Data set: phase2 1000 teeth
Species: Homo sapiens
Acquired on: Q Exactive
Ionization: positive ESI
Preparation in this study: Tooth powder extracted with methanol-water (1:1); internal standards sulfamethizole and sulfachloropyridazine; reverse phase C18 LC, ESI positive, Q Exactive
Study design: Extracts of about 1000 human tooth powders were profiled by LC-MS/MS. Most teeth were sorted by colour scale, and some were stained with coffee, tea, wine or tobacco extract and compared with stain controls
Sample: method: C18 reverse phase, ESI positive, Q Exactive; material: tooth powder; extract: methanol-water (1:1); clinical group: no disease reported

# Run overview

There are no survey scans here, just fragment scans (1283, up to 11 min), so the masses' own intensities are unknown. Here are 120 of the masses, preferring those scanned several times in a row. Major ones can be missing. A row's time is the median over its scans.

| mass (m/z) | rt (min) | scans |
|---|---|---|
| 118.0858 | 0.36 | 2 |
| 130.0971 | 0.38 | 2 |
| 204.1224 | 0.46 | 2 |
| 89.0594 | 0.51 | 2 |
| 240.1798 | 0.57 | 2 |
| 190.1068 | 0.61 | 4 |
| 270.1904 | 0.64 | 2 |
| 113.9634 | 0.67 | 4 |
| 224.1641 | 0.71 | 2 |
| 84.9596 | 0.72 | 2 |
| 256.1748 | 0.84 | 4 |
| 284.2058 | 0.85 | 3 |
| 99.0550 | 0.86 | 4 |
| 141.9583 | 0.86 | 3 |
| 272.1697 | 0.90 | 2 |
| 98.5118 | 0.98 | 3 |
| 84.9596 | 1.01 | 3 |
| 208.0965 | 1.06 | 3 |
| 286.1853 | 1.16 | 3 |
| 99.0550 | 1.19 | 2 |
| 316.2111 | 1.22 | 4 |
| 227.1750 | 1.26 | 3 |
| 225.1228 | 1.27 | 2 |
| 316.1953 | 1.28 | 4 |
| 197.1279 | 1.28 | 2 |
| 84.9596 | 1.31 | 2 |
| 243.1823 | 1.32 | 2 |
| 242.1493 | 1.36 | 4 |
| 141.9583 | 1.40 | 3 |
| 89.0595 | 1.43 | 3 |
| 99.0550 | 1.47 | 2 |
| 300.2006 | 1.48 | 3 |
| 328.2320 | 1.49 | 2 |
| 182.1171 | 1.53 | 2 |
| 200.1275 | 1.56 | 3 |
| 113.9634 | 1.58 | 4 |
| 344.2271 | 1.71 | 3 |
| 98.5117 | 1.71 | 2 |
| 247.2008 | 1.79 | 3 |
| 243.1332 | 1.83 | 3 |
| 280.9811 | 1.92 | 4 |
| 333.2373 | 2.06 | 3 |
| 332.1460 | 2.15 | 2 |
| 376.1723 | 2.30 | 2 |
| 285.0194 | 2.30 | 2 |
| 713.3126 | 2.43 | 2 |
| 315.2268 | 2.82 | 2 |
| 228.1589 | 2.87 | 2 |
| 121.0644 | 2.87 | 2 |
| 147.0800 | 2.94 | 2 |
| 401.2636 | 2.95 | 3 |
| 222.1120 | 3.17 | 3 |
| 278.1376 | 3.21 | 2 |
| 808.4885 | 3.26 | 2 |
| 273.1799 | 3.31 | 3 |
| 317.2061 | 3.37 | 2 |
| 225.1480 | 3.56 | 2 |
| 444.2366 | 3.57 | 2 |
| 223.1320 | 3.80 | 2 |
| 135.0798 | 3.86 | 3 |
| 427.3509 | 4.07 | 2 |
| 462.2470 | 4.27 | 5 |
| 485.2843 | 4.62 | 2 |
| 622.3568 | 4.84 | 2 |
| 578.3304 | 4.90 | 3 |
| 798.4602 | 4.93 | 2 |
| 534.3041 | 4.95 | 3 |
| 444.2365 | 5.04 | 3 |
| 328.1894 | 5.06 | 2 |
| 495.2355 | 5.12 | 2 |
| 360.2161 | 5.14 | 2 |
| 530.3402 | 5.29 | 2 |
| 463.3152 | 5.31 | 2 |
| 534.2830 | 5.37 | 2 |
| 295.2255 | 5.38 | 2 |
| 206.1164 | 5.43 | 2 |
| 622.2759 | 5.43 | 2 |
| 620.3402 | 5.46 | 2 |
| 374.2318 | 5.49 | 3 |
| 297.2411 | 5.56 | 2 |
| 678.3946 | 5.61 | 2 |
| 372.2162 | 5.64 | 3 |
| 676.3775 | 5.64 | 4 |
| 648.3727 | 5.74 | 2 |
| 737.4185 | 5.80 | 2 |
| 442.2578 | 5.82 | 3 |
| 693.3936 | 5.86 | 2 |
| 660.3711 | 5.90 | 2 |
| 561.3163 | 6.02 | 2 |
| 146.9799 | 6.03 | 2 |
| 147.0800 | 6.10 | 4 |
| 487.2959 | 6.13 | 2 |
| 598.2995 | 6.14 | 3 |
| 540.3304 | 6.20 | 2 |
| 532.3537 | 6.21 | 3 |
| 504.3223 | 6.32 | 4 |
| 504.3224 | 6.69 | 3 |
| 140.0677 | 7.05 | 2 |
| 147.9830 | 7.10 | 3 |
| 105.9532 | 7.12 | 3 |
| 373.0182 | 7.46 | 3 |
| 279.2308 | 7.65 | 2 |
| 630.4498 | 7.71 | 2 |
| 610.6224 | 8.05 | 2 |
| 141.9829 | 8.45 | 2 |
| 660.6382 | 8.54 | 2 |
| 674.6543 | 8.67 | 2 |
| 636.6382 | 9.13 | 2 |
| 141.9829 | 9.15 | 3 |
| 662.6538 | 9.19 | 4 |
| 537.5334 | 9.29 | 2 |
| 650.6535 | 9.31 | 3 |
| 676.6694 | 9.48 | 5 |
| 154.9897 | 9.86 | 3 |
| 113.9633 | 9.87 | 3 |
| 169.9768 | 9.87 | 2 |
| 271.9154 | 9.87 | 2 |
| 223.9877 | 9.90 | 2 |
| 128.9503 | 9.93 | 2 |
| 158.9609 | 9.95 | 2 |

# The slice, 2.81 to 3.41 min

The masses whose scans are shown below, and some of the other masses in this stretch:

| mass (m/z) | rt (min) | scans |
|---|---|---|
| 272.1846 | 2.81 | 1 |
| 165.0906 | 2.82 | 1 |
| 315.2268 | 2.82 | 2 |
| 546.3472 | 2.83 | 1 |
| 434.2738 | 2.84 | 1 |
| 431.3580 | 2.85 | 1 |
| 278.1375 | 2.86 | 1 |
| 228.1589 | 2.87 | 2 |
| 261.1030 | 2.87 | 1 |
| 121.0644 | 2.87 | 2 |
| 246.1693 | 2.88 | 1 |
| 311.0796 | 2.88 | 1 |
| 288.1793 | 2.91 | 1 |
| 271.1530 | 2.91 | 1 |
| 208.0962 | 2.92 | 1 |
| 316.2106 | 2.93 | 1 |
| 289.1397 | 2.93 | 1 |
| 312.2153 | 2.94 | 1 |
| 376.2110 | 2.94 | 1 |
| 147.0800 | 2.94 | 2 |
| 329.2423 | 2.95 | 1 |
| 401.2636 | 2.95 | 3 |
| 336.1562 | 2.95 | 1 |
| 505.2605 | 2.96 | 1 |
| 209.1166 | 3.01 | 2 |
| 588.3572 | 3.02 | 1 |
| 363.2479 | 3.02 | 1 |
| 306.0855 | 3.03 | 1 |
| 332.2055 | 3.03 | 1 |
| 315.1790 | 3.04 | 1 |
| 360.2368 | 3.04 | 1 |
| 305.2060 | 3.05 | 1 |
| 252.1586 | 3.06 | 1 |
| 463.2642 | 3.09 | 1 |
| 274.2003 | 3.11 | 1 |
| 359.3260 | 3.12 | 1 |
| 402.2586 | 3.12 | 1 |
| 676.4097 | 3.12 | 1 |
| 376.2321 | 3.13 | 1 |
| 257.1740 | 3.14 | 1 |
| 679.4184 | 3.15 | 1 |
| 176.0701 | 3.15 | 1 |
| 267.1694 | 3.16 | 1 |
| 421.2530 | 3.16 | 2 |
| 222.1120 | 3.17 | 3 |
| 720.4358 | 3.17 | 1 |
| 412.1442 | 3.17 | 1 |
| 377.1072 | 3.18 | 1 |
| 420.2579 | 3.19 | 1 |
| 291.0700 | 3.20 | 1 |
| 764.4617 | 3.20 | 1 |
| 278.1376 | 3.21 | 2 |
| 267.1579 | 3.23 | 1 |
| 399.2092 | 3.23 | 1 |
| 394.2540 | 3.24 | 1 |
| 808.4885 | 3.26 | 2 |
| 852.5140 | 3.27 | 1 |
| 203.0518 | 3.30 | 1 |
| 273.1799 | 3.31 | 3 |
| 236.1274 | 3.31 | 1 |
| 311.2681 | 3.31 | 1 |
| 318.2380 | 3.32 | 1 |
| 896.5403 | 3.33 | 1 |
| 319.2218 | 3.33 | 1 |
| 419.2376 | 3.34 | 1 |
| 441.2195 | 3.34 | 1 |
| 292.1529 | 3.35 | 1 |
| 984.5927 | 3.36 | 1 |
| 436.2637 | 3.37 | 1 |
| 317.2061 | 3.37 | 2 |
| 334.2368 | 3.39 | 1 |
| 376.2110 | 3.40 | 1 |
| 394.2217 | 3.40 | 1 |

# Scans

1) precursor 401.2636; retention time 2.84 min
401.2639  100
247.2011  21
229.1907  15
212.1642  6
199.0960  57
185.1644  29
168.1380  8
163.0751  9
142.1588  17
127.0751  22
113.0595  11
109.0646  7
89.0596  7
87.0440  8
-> Ion C20H37N2O6+, likely [M+H]+ of C20H36N2O6; structure open.
Peak assignments:
  m/z 87.0440 C4H7O2+
  m/z 89.0596 C4H9O2+
  m/z 109.0646 C7H9O+
  m/z 113.0595 C6H9O2+
  m/z 127.0751 C7H11O2+
  m/z 142.1588 C9H20N+
  m/z 163.0751 C10H11O2+
  m/z 168.1380 C10H18NO+
  m/z 185.1644 C10H21N2O+
  m/z 199.0960 C10H15O4+
  m/z 212.1642 C12H22NO2+ (loss of C8H15NO4)
  m/z 229.1907 C12H25N2O2+ (loss of C8H12O4)
  m/z 247.2011 C12H27N2O3+ (loss of C8H10O3)
  m/z 401.2639 C20H37N2O6+ precursor

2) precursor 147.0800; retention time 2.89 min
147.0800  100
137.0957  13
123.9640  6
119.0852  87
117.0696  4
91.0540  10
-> Composition C10H11O+; not identified further. Likely class: Benzene and substituted derivatives.
Peak assignments:
  m/z 91.0540 C7H7+ (loss of C3H4O)
  m/z 117.0696 C9H9+ (loss of CH2O)
  m/z 119.0852 C9H11+ (loss of CO)
  m/z 147.0800 C10H11O+ precursor

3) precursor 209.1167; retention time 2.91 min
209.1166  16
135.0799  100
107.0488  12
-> Composition C12H17O3+; not identified further.
Peak assignments:
  m/z 107.0488 C7H7O+ (loss of C5H10O2)
  m/z 135.0799 C9H11O+ (loss of C3H6O2)
  m/z 209.1166 C12H17O3+ precursor

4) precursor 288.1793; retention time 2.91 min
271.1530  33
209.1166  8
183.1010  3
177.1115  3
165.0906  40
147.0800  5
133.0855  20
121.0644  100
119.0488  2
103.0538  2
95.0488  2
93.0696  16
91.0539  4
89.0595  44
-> Composition C14H26NO5+; not identified further.
Peak assignments:
  m/z 89.0595 C4H9O2+ (loss of C10H17NO3)
  m/z 93.0696 C7H9+ (loss of C7H17NO5)
  m/z 121.0644 C8H9O+
  m/z 133.0855 C6H13O3+ (loss of C8H13NO2)
  m/z 147.0800 C10H11O+
  m/z 209.1166 C12H17O3+
  m/z 271.1530 C14H23O5+ (loss of NH3)

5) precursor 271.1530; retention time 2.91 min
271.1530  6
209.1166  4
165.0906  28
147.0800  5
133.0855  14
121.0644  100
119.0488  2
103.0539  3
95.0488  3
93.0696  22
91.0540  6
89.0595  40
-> Composition C14H23O5+; not identified further.
Peak assignments:
  m/z 89.0595 C4H9O2+ (loss of C10H14O3)
  m/z 91.0540 C7H7+ (loss of C7H16O5)
  m/z 93.0696 C7H9+ (loss of C7H14O5)
  m/z 121.0644 C8H9O+ (loss of C6H14O4)
  m/z 133.0855 C6H13O3+ (loss of C8H10O2)
  m/z 147.0800 C10H11O+
  m/z 165.0906 C10H13O2+ (loss of C4H10O3)
  m/z 209.1166 C12H17O3+ (loss of C2H6O2)
  m/z 271.1530 C14H23O5+ precursor

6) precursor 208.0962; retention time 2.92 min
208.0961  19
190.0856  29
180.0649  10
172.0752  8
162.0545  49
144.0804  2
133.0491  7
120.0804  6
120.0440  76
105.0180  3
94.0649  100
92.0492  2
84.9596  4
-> [M+H]+ of C11H13NO3; best candidate, uncertain: ethyl 3-anilino-3-oxopropanoate, CCOC(=O)CC(=O)Nc1ccccc1.
Structure candidates for C11H13NO3 [M+H]+, most likely first:
  ethyl 3-anilino-3-oxopropanoate, CCOC(=O)CC(=O)Nc1ccccc1, p=62%
  none of these, p=38%
Peak assignments:
  m/z 94.0649 C6H8N+ (loss of C5H6O3)
  m/z 120.0440 C7H6NO+ (loss of C4H8O2)
  m/z 120.0804 C8H10N+ (loss of C3H4O3)
  m/z 162.0545 C9H8NO2+ (loss of C2H6O)
  m/z 172.0752 C11H10NO+ (loss of 2 H2O)
  m/z 180.0649 C9H10NO3+ (loss of C2H4)
  m/z 190.0856 C11H12NO2+ (loss of H2O)
  m/z 208.0961 C11H14NO3+ precursor

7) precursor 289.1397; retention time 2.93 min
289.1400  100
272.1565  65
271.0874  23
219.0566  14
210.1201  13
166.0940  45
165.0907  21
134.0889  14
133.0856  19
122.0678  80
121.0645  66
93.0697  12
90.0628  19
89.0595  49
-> Tentative composition C15H22NaO4+. Another ion of the same compound would help confirm this. Some main peaks are unassigned, so the spectrum may be mixed.

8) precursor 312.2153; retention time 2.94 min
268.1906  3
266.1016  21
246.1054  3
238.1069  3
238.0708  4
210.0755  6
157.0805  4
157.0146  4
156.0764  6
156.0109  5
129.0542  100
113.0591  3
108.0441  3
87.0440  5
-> Tentative composition C17H30NO4+.
Peak assignments:
  m/z 87.0440 C4H7O2+
  m/z 129.0542 C6H9O3+ (loss of C11H21NO)

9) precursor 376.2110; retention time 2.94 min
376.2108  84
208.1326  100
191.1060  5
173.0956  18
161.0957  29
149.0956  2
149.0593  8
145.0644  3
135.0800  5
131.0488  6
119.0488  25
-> Tentative composition C21H30NO5+.
Peak assignments:
  m/z 119.0488 C8H7O+
  m/z 131.0488 C9H7O+
  m/z 135.0800 C9H11O+
  m/z 149.0593 C9H9O2+
  m/z 161.0957 C11H13O+
  m/z 173.0956 C12H13O+
  m/z 191.1060 C12H15O2+ (loss of C9H15NO3)
  m/z 208.1326 C12H18NO2+ (loss of C9H12O3)
  m/z 376.2108 C21H30NO5+ precursor

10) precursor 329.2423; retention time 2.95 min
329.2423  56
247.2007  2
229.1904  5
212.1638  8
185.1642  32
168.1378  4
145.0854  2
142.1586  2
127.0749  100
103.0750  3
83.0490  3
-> Tentative composition C17H33N2O4+.
Peak assignments:
  m/z 127.0749 C7H11O2+
  m/z 185.1642 C10H21N2O+ (loss of C7H12O3)
  m/z 212.1638 C12H22NO2+ (loss of C5H11NO2)
  m/z 229.1904 C12H25N2O2+ (loss of C5H8O2)
  m/z 329.2423 C17H33N2O4+ precursor

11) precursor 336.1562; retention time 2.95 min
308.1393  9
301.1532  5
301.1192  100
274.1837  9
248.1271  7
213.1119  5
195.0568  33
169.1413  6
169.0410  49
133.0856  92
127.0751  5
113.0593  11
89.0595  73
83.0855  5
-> Tentative composition C16H27KNO4+. Another ion of the same compound would help confirm this.
Peak assignments:
  m/z 83.0855 C6H11+
  m/z 113.0593 C6H9O2+
  m/z 127.0751 C7H11O2+
  m/z 169.0410 C10H10K+
  m/z 213.1119 C11H17O4+ (loss of C5H10KN)
  m/z 301.1192 C16H22KO3+ (loss of H2O + NH3)

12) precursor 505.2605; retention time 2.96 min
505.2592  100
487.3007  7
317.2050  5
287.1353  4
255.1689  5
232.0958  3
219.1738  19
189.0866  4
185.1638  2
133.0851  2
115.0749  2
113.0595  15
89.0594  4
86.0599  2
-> Fragments with one fitting formula: 115.0749 C6H11O2+, 113.0595 C6H9O2+, 89.0594 C4H9O2+, 86.0599 C4H8NO+.

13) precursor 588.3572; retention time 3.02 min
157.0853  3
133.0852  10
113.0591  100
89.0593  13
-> [M+NH4]+ of C26H50O13; best candidate, uncertain: C=C(C)C(=O)OCCOCCOCCOCCOCCOCCOCCOCCOCCOCCOCCO.
Structure candidates for C26H50O13 [M+NH4]+, most likely first:
  C=C(C)C(=O)OCCOCCOCCOCCOCCOCCOCCOCCOCCOCCOCCO, p=69%
  none of these, p=31%
Peak assignments:
  m/z 89.0593 C4H9O2+
  m/z 113.0591 C6H9O2+
  m/z 133.0852 C6H13O3+

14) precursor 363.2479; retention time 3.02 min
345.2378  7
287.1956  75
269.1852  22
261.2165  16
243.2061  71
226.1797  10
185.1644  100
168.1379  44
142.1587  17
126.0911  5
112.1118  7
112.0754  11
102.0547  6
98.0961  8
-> Ion C17H35N2O6+, likely [M+H]+ of C17H34N2O6; structure open.
Structure candidates for C17H34N2O6 [M+H]+, most likely first:
  O=C(NCCCCCCCCCNC(=O)OCCCO)OCCCO (in silico), p=15%
  none of these, p=85%
Peak assignments:
  m/z 98.0961 C6H12N+
  m/z 102.0547 C4H8NO2+
  m/z 112.0754 C6H10NO+
  m/z 112.1118 C7H14N+
  m/z 126.0911 C7H12NO+
  m/z 142.1587 C9H20N+
  m/z 168.1379 C10H18NO+ (loss of C7H17NO5)
  m/z 185.1644 C10H21N2O+ (loss of C7H14O5)
  m/z 226.1797 C13H24NO2+ (loss of C4H11NO4)
  m/z 243.2061 C13H27N2O2+ (loss of C4H8O4)
  m/z 261.2165 C13H29N2O3+ (loss of C4H6O3)
  m/z 269.1852 C14H25N2O3+
  m/z 287.1956 C14H27N2O4+ (loss of C3H8O2)
  m/z 345.2378 C17H33N2O5+ (loss of H2O)

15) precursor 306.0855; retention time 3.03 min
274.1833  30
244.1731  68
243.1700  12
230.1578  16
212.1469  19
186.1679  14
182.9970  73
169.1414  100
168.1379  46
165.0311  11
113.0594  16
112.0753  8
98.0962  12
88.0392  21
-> Fragments with one fitting formula: 113.0594 C6H9O2+, 112.0753 C6H10NO+, 98.0962 C6H12N+, 88.0392 C3H6NO2+.

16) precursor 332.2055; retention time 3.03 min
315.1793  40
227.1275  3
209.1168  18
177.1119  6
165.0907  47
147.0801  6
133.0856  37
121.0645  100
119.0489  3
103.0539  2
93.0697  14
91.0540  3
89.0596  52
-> [M+NH4]+ of C16H26O6, probably 2-[2-[2-[2-(2-phenoxyethoxy)ethoxy]ethoxy]ethoxy]ethanol, OCCOCCOCCOCCOCCOc1ccccc1.
Structure candidates for C16H26O6 [M+NH4]+, most likely first:
  2-[2-[2-[2-(2-phenoxyethoxy)ethoxy]ethoxy]ethoxy]ethanol, OCCOCCOCCOCCOCCOc1ccccc1, p=76%
  none of these, p=24%
Peak assignments:
  m/z 89.0596 C4H9O2+ from *CCOCCO
  m/z 93.0697 C7H9+
  m/z 121.0645 C8H9O+ from *CCOc1ccccc1
  m/z 133.0856 C6H13O3+ from *CCOCCOCCO
  m/z 147.0801 C10H11O+
  m/z 165.0907 C10H13O2+ from *CCOCCOc1ccccc1
  m/z 177.1119 C8H17O4+ from *CCOCCOCCOCCO
  m/z 315.1793 C16H27O6+ (loss of NH3)

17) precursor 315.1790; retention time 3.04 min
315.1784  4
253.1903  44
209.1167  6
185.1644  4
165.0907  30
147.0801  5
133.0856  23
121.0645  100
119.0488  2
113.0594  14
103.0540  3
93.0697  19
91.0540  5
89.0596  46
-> Comes out with scan 16, and together they fit one molecule, C16H26O6, as [M+NH4]+ there and [M+H]+ here. So this ion is probably C16H27O6+.
Peak assignments:
  m/z 89.0596 C4H9O2+
  m/z 91.0540 C7H7+
  m/z 93.0697 C7H9+
  m/z 113.0594 C6H9O2+
  m/z 121.0645 C8H9O+ (loss of C8H18O5)
  m/z 133.0856 C6H13O3+ (loss of C10H14O3)
  m/z 147.0801 C10H11O+
  m/z 165.0907 C10H13O2+ (loss of C6H14O4)
  m/z 209.1167 C12H17O3+ (loss of C4H10O3)
  m/z 315.1784 C16H27O6+ precursor

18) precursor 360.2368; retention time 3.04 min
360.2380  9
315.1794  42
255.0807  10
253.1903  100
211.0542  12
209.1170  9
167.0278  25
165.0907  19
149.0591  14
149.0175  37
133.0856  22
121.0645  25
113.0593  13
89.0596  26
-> Composition C18H34NO6+; not identified further. This scan alone may not settle the call.

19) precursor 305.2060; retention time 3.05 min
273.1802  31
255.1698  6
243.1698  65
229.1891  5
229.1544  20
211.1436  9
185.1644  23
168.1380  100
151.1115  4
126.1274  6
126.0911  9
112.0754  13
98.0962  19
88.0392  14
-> Ion C14H29N2O5+, likely [M+H]+ of C14H28N2O5; structure open.
Peak assignments:
  m/z 88.0392 C3H6NO2+
  m/z 98.0962 C6H12N+
  m/z 112.0754 C6H10NO+ (loss of C8H19NO4)
  m/z 126.0911 C7H12NO+ (loss of C7H17NO4)
  m/z 126.1274 C8H16N+ (loss of C6H13NO5)
  m/z 168.1380 C10H18NO+ (loss of C4H11NO4)
  m/z 185.1644 C10H21N2O+ (loss of C4H8O4)
  m/z 211.1436 C11H19N2O2+
  m/z 229.1544 C11H21N2O3+ (loss of C3H8O2)
  m/z 243.1698 C12H23N2O3+ (loss of C2H6O2)
  m/z 255.1698 C13H23N2O3+
  m/z 273.1802 C13H25N2O4+ (loss of CH4O)

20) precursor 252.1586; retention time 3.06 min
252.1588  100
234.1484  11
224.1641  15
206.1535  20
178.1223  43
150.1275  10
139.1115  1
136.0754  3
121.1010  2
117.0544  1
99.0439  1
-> Composition C14H22NO3+; not identified further.
Structure candidates for C14H21NO3 [M+H]+, most likely first:
  CC1(CO)N=C2C(OC1=O)C1CCC2(C)C1(C)C, p=19%
  CC(O)C1N=C2C(OC1=O)C1CCC2(C)C1(C)C, p=8%
  CC(O)C1N=C2C3CCC(C)(C2OC1=O)C3(C)C, p=6%
  none of these, p=67%
Peak assignments:
  m/z 121.1010 C9H13+ (loss of C5H9NO3)
  m/z 136.0754 C8H10NO+ (loss of C6H12O2)
  m/z 150.1275 C10H16N+ (loss of C4H6O3)
  m/z 178.1223 C11H16NO+ (loss of C3H6O2)
  m/z 206.1535 C13H20NO+ (loss of CH2O2)
  m/z 224.1641 C13H22NO2+ (loss of CO)
  m/z 234.1484 C14H20NO2+ (loss of H2O)
  m/z 252.1588 C14H22NO3+ precursor

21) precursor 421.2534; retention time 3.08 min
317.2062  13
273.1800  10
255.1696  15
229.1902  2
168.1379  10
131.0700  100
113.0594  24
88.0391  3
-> Ion C19H37N2O8+, likely [M+H]+ of C19H36N2O8; structure open. This scan alone may not settle the call.
Peak assignments:
  m/z 113.0594 C6H9O2+
  m/z 131.0700 C6H11O3+
  m/z 168.1379 C10H18NO+
  m/z 255.1696 C13H23N2O3+ (loss of C6H14O5)
  m/z 273.1800 C13H25N2O4+ (loss of C6H12O4)
  m/z 317.2062 C15H29N2O5+ (loss of C4H8O3)

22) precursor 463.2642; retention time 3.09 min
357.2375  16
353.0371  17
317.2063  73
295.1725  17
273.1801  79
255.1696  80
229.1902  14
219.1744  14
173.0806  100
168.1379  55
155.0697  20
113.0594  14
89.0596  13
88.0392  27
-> Ion C21H39N2O9+, likely [M+H]+ of C21H38N2O9; structure open.
Peak assignments:
  m/z 88.0392 C3H6NO2+
  m/z 89.0596 C4H9O2+
  m/z 113.0594 C6H9O2+
  m/z 155.0697 C8H11O3+
  m/z 168.1379 C10H18NO+
  m/z 173.0806 C8H13O4+
  m/z 219.1744 C15H23O+
  m/z 229.1902 C12H25N2O2+
  m/z 255.1696 C13H23N2O3+
  m/z 273.1801 C13H25N2O4+ (loss of C8H14O5)
  m/z 317.2063 C15H29N2O5+ (loss of C6H10O4)
  m/z 357.2375 C18H33N2O5+ (loss of C3H6O4)

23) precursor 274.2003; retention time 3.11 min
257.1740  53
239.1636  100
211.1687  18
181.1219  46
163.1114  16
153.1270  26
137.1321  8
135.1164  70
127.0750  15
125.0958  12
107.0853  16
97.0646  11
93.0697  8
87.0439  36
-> Composition C14H28NO4+; not identified further.
Peak assignments:
  m/z 87.0439 C4H7O2+ (loss of C10H21NO2)
  m/z 93.0697 C7H9+
  m/z 97.0646 C6H9O+ (loss of C8H19NO3)
  m/z 107.0853 C8H11+
  m/z 125.0958 C8H13O+ (loss of C6H15NO3)
  m/z 127.0750 C7H11O2+ (loss of C7H17NO2)
  m/z 135.1164 C10H15+
  m/z 137.1321 C10H17+ (loss of C4H11NO4)
  m/z 153.1270 C10H17O+ (loss of C4H11NO3)
  m/z 163.1114 C11H15O+
  m/z 181.1219 C11H17O2+
  m/z 211.1687 C13H23O2+ (loss of CH5NO2)
  m/z 239.1636 C14H23O3+ (loss of H2O + NH3)
  m/z 257.1740 C14H25O4+ (loss of NH3)

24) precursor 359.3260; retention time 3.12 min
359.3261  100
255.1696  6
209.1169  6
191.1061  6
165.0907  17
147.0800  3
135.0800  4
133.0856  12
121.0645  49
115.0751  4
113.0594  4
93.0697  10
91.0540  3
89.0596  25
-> Fragments with one fitting formula: 135.0800 C9H11O+, 133.0856 C6H13O3+, 121.0645 C8H9O+, 115.0751 C6H11O2+, 113.0594 C6H9O2+, 93.0697 C7H9+, 91.0540 C7H7+, 89.0596 C4H9O2+.

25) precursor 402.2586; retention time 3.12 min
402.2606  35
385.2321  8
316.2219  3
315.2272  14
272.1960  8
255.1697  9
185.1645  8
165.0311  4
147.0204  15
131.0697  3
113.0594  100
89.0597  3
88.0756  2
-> Composition C19H36N3O6+; not identified further. Likely class: Carboxylic acids and derivatives.
Peak assignments:
  m/z 113.0594 C6H9O2+
  m/z 185.1645 C10H21N2O+
  m/z 255.1697 C13H23N2O3+ (loss of C6H13NO3)
  m/z 272.1960 C13H26N3O3+ (loss of C6H10O3)
  m/z 315.2272 C16H31N2O4+ (loss of C3H5NO2)
  m/z 385.2321 C19H33N2O6+ (loss of NH3)
  m/z 402.2606 C19H36N3O6+ precursor

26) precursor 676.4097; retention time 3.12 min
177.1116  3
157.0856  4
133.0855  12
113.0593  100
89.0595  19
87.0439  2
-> [M+NH4]+ of C30H58O15; best candidate, uncertain: C=C(C)C(=O)OCCOCCOCCOCCOCCOCCOCCOCCOCCOCCOCCOCCOCCO.
Structure candidates for C30H58O15 [M+NH4]+, most likely first:
  C=C(C)C(=O)OCCOCCOCCOCCOCCOCCOCCOCCOCCOCCOCCOCCOCCO, p=63%
  none of these, p=37%
Peak assignments:
  m/z 89.0595 C4H9O2+
  m/z 113.0593 C6H9O2+
  m/z 133.0855 C6H13O3+

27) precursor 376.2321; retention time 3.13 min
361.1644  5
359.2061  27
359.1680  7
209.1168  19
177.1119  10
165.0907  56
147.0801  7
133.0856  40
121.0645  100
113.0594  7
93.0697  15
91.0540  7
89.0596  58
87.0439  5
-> [M+NH4]+ of C18H30O7, probably OCCOCCOCCOCCOCCOCCOc1ccccc1.
Structure candidates for C18H30O7 [M+NH4]+, most likely first:
  OCCOCCOCCOCCOCCOCCOc1ccccc1, p=77%
  none of these, p=23%
Peak assignments:
  m/z 87.0439 C4H7O2+
  m/z 89.0596 C4H9O2+ from *CCOCCO
  m/z 91.0540 C7H7+
  m/z 93.0697 C7H9+
  m/z 113.0594 C6H9O2+
  m/z 121.0645 C8H9O+ from *CCOc1ccccc1
  m/z 133.0856 C6H13O3+ from *CCOCCOCCO
  m/z 147.0801 C10H11O+
  m/z 165.0907 C10H13O2+ from *CCOCCOc1ccccc1
  m/z 177.1119 C8H17O4+ from *CCOCCOCCOCCO
  m/z 359.2061 C18H31O7+ (loss of NH3)

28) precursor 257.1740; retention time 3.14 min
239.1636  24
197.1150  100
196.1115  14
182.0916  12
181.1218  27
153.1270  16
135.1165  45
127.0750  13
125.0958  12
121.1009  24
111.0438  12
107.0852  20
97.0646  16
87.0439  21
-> Composition C14H25O4+; not identified further.
Peak assignments:
  m/z 87.0439 C4H7O2+ (loss of C10H18O2)
  m/z 97.0646 C6H9O+ (loss of C8H16O3)
  m/z 107.0852 C8H11+ (loss of C6H14O4)
  m/z 111.0438 C6H7O2+ (loss of C8H18O2)
  m/z 121.1009 C9H13+ (loss of C5H12O4)
  m/z 125.0958 C8H13O+ (loss of C6H12O3)
  m/z 127.0750 C7H11O2+ (loss of C7H14O2)
  m/z 135.1165 C10H15+ (loss of C4H10O4)
  m/z 153.1270 C10H17O+ (loss of C4H8O3)
  m/z 181.1218 C11H17O2+ (loss of C3H8O2)
  m/z 239.1636 C14H23O3+ (loss of H2O)

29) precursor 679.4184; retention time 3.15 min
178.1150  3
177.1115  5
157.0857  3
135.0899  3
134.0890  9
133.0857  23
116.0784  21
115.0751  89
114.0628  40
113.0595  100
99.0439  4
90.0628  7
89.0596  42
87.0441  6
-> Fragments with one fitting formula: 133.0857 C6H13O3+, 115.0751 C6H11O2+, 113.0595 C6H9O2+, 89.0596 C4H9O2+, 87.0441 C4H7O2+.

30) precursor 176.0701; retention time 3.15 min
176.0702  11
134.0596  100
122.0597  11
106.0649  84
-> Composition C10H10NO2+; not identified further.
Peak assignments:
  m/z 106.0649 C7H8N+ (loss of C3H2O2)
  m/z 122.0597 C7H8NO+ (loss of C3H2O)
  m/z 134.0596 C8H8NO+ (loss of C2H2O)
  m/z 176.0702 C10H10NO2+ precursor

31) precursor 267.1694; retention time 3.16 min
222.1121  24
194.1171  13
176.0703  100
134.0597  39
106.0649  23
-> Tentative composition C14H23N2O3+.
Peak assignments:
  m/z 106.0649 C7H8N+ (loss of C7H15NO3)
  m/z 134.0597 C8H8NO+ (loss of C6H15NO2)
  m/z 194.1171 C11H16NO2+ (loss of C3H7NO)
  m/z 222.1121 C12H16NO3+ (loss of C2H7N)

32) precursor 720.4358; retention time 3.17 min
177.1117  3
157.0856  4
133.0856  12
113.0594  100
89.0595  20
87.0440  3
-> [M+NH4]+ of C32H62O16; best candidate, uncertain: C=C(C)C(=O)OCCOCCOCCOCCOCCOCCOCCOCCOCCOCCOCCOCCOCCOCCO.
Structure candidates for C32H62O16 [M+NH4]+, most likely first:
  C=C(C)C(=O)OCCOCCOCCOCCOCCOCCOCCOCCOCCOCCOCCOCCOCCOCCO, p=63%
  none of these, p=37%
Peak assignments:
  m/z 89.0595 C4H9O2+
  m/z 113.0594 C6H9O2+
  m/z 133.0856 C6H13O3+

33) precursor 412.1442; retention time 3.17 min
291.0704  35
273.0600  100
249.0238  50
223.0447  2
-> Unknown.

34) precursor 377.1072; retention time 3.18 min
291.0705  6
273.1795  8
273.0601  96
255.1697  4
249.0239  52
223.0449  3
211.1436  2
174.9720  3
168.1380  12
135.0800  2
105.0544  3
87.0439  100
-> Formula candidates: C12H23N2NaO8P+, score 0.15; C18H22N2O3PS+, score 0.09. Fragments with one fitting formula: 168.1380 C10H18NO+, 87.0439 C4H7O2+.

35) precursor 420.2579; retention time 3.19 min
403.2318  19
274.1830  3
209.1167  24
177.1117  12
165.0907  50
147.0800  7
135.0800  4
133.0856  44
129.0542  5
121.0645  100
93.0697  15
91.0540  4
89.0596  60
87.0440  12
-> [M+NH4]+ of C20H34O8, probably OCCOCCOCCOCCOCCOCCOCCOc1ccccc1. Likely class: Phenol ethers.
Structure candidates for C20H34O8 [M+NH4]+, most likely first:
  OCCOCCOCCOCCOCCOCCOCCOc1ccccc1, p=78%
  none of these, p=22%
Peak assignments:
  m/z 87.0440 C4H7O2+
  m/z 89.0596 C4H9O2+ from *CCOCCO
  m/z 93.0697 C7H9+
  m/z 121.0645 C8H9O+ from *CCOc1ccccc1
  m/z 129.0542 C6H9O3+
  m/z 133.0856 C6H13O3+ from *CCOCCOCCO
  m/z 135.0800 C9H11O+
  m/z 147.0800 C10H11O+
  m/z 165.0907 C10H13O2+ from *CCOCCOc1ccccc1
  m/z 177.1117 C8H17O4+ from *CCOCCOCCOCCO
  m/z 209.1167 C12H17O3+ from *CCOCCOCCOc1ccccc1
  m/z 403.2318 C20H35O8+ (loss of NH3)

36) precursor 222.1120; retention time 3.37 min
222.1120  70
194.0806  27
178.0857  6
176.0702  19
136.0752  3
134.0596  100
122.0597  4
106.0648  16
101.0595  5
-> Composition C12H16NO3+; not identified further.
Peak assignments:
  m/z 101.0595 C5H9O2+ (loss of C7H7NO)
  m/z 106.0648 C7H8N+ (loss of C5H8O3)
  m/z 122.0597 C7H8NO+ (loss of C5H8O2)
  m/z 134.0596 C8H8NO+ (loss of C4H8O2)
  m/z 176.0702 C10H10NO2+ (loss of C2H6O)
  m/z 178.0857 C10H12NO2+ (loss of C2H4O)
  m/z 194.0806 C10H12NO3+ (loss of C2H4)
  m/z 222.1120 C12H16NO3+ precursor

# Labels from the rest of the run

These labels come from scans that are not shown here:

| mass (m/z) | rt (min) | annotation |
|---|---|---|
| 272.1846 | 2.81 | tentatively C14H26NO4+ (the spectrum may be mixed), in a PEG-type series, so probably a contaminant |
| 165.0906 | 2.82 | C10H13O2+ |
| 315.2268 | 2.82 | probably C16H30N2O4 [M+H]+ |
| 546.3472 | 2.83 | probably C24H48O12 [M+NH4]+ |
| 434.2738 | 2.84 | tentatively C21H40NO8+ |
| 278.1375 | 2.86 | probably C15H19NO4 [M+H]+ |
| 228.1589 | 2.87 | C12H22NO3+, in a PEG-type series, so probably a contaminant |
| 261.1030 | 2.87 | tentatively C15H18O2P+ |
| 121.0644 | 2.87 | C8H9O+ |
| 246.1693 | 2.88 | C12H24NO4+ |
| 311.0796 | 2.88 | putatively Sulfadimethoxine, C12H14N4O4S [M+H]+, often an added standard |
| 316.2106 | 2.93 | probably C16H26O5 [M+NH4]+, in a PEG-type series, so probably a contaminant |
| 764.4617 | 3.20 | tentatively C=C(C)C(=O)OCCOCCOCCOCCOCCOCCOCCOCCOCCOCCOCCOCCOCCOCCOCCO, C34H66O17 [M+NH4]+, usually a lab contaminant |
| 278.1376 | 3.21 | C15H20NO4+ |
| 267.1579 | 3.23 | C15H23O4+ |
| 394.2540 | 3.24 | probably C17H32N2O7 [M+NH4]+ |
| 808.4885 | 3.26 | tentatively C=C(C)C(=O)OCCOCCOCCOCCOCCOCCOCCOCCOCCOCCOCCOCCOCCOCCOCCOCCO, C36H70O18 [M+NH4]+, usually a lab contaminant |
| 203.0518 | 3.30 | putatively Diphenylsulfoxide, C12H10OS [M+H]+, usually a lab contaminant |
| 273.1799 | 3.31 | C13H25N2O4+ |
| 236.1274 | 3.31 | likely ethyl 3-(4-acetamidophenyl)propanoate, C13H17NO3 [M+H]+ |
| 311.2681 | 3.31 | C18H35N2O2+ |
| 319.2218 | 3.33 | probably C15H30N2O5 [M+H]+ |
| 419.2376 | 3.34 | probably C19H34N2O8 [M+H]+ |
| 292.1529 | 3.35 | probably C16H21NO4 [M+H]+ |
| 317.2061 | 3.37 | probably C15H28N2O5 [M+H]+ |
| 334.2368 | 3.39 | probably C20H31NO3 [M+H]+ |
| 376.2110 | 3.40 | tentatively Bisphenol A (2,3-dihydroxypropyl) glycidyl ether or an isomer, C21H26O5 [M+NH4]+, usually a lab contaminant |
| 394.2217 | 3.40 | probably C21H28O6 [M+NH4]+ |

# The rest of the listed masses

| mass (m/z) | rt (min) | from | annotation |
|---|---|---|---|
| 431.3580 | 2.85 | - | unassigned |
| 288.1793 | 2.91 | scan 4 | C14H26NO5+, in a PEG-type series, so probably a contaminant |
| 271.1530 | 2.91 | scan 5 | C14H23O5+ |
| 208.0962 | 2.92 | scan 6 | tentatively ethyl 3-anilino-3-oxopropanoate, C11H13NO3 [M+H]+ |
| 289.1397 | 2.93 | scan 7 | tentatively C15H22NaO4+ (the spectrum may be mixed) |
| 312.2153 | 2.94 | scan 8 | tentatively C17H30NO4+ |
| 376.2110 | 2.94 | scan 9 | tentatively C21H30NO5+ |
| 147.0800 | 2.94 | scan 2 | C10H11O+ |
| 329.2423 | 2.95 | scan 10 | tentatively C17H33N2O4+ |
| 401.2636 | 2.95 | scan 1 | probably C20H36N2O6 [M+H]+ |
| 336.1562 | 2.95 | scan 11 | tentatively C16H27KNO4+ |
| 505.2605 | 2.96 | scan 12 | unassigned |
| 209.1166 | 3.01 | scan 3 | C12H17O3+ |
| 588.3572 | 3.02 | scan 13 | tentatively C=C(C)C(=O)OCCOCCOCCOCCOCCOCCOCCOCCOCCOCCOCCO, C26H50O13 [M+NH4]+, usually a lab contaminant |
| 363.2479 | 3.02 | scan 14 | probably C17H34N2O6 [M+H]+ |
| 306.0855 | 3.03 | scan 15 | unassigned |
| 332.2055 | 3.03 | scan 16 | likely 2-[2-[2-[2-(2-phenoxyethoxy)ethoxy]ethoxy]ethoxy]ethanol, C16H26O6 [M+NH4]+, usually a lab contaminant |
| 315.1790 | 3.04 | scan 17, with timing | probably [M+H]+ of the molecule that gives 332.2055 (C16H26O6), usually a lab contaminant |
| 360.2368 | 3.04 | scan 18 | probably C18H34NO6+, in a PEG-type series, so probably a contaminant |
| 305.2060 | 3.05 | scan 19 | probably C14H28N2O5 [M+H]+ |
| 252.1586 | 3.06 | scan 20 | C14H22NO3+ |
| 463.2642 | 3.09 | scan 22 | probably C21H38N2O9 [M+H]+ |
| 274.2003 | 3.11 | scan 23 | C14H28NO4+ |
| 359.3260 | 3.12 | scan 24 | unassigned |
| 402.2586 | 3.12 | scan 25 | C19H36N3O6+ |
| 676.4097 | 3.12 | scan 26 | tentatively C=C(C)C(=O)OCCOCCOCCOCCOCCOCCOCCOCCOCCOCCOCCOCCOCCO, C30H58O15 [M+NH4]+, usually a lab contaminant |
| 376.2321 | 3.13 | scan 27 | likely OCCOCCOCCOCCOCCOCCOc1ccccc1, C18H30O7 [M+NH4]+, usually a lab contaminant |
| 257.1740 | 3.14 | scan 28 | C14H25O4+ |
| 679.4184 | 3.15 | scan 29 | unassigned |
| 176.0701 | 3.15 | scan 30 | C10H10NO2+ |
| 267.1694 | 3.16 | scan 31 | tentatively C14H23N2O3+ |
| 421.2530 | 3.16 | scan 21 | probably C19H36N2O8 [M+H]+ |
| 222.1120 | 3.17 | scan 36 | C12H16NO3+ |
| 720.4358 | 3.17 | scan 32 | tentatively C=C(C)C(=O)OCCOCCOCCOCCOCCOCCOCCOCCOCCOCCOCCOCCOCCOCCO, C32H62O16 [M+NH4]+, usually a lab contaminant |
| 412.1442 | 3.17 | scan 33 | unassigned |
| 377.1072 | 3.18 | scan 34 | unassigned |
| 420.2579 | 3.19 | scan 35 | likely OCCOCCOCCOCCOCCOCCOCCOc1ccccc1, C20H34O8 [M+NH4]+, usually a lab contaminant |
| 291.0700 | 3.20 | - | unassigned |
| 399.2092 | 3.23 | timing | probably [M+Na]+ of the molecule that gives 394.2540 (C17H32N2O7) |
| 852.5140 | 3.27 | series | likely an ethoxylated polymer, one of a series with steps of C2H4O |
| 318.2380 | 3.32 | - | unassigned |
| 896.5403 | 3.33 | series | likely an ethoxylated polymer, one of a series with steps of C2H4O |
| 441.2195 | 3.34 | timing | probably [M+Na]+ of the molecule that gives 419.2376 (C19H34N2O8) |
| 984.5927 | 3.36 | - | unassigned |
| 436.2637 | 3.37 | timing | probably [M+NH4]+ of the molecule that gives 419.2376 (C19H34N2O8) |

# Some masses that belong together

- At 3.03 min, 2 masses probably come from one molecule, likely 2-[2-[2-[2-(2-phenoxyethoxy)ethoxy]ethoxy]ethoxy]ethanol (C16H26O6), usually a lab contaminant: 332.2055 [M+NH4]+ and 315.1790 [M+H]+.
- At 3.24 min, 2 masses probably come from one molecule, C17H32N2O7: 394.2540 [M+NH4]+ and 399.2092 [M+Na]+.
- At 3.34 min, 3 masses probably come from one molecule, C19H34N2O8: 419.2376 [M+H]+, 441.2195 [M+Na]+ and 436.2637 [M+NH4]+.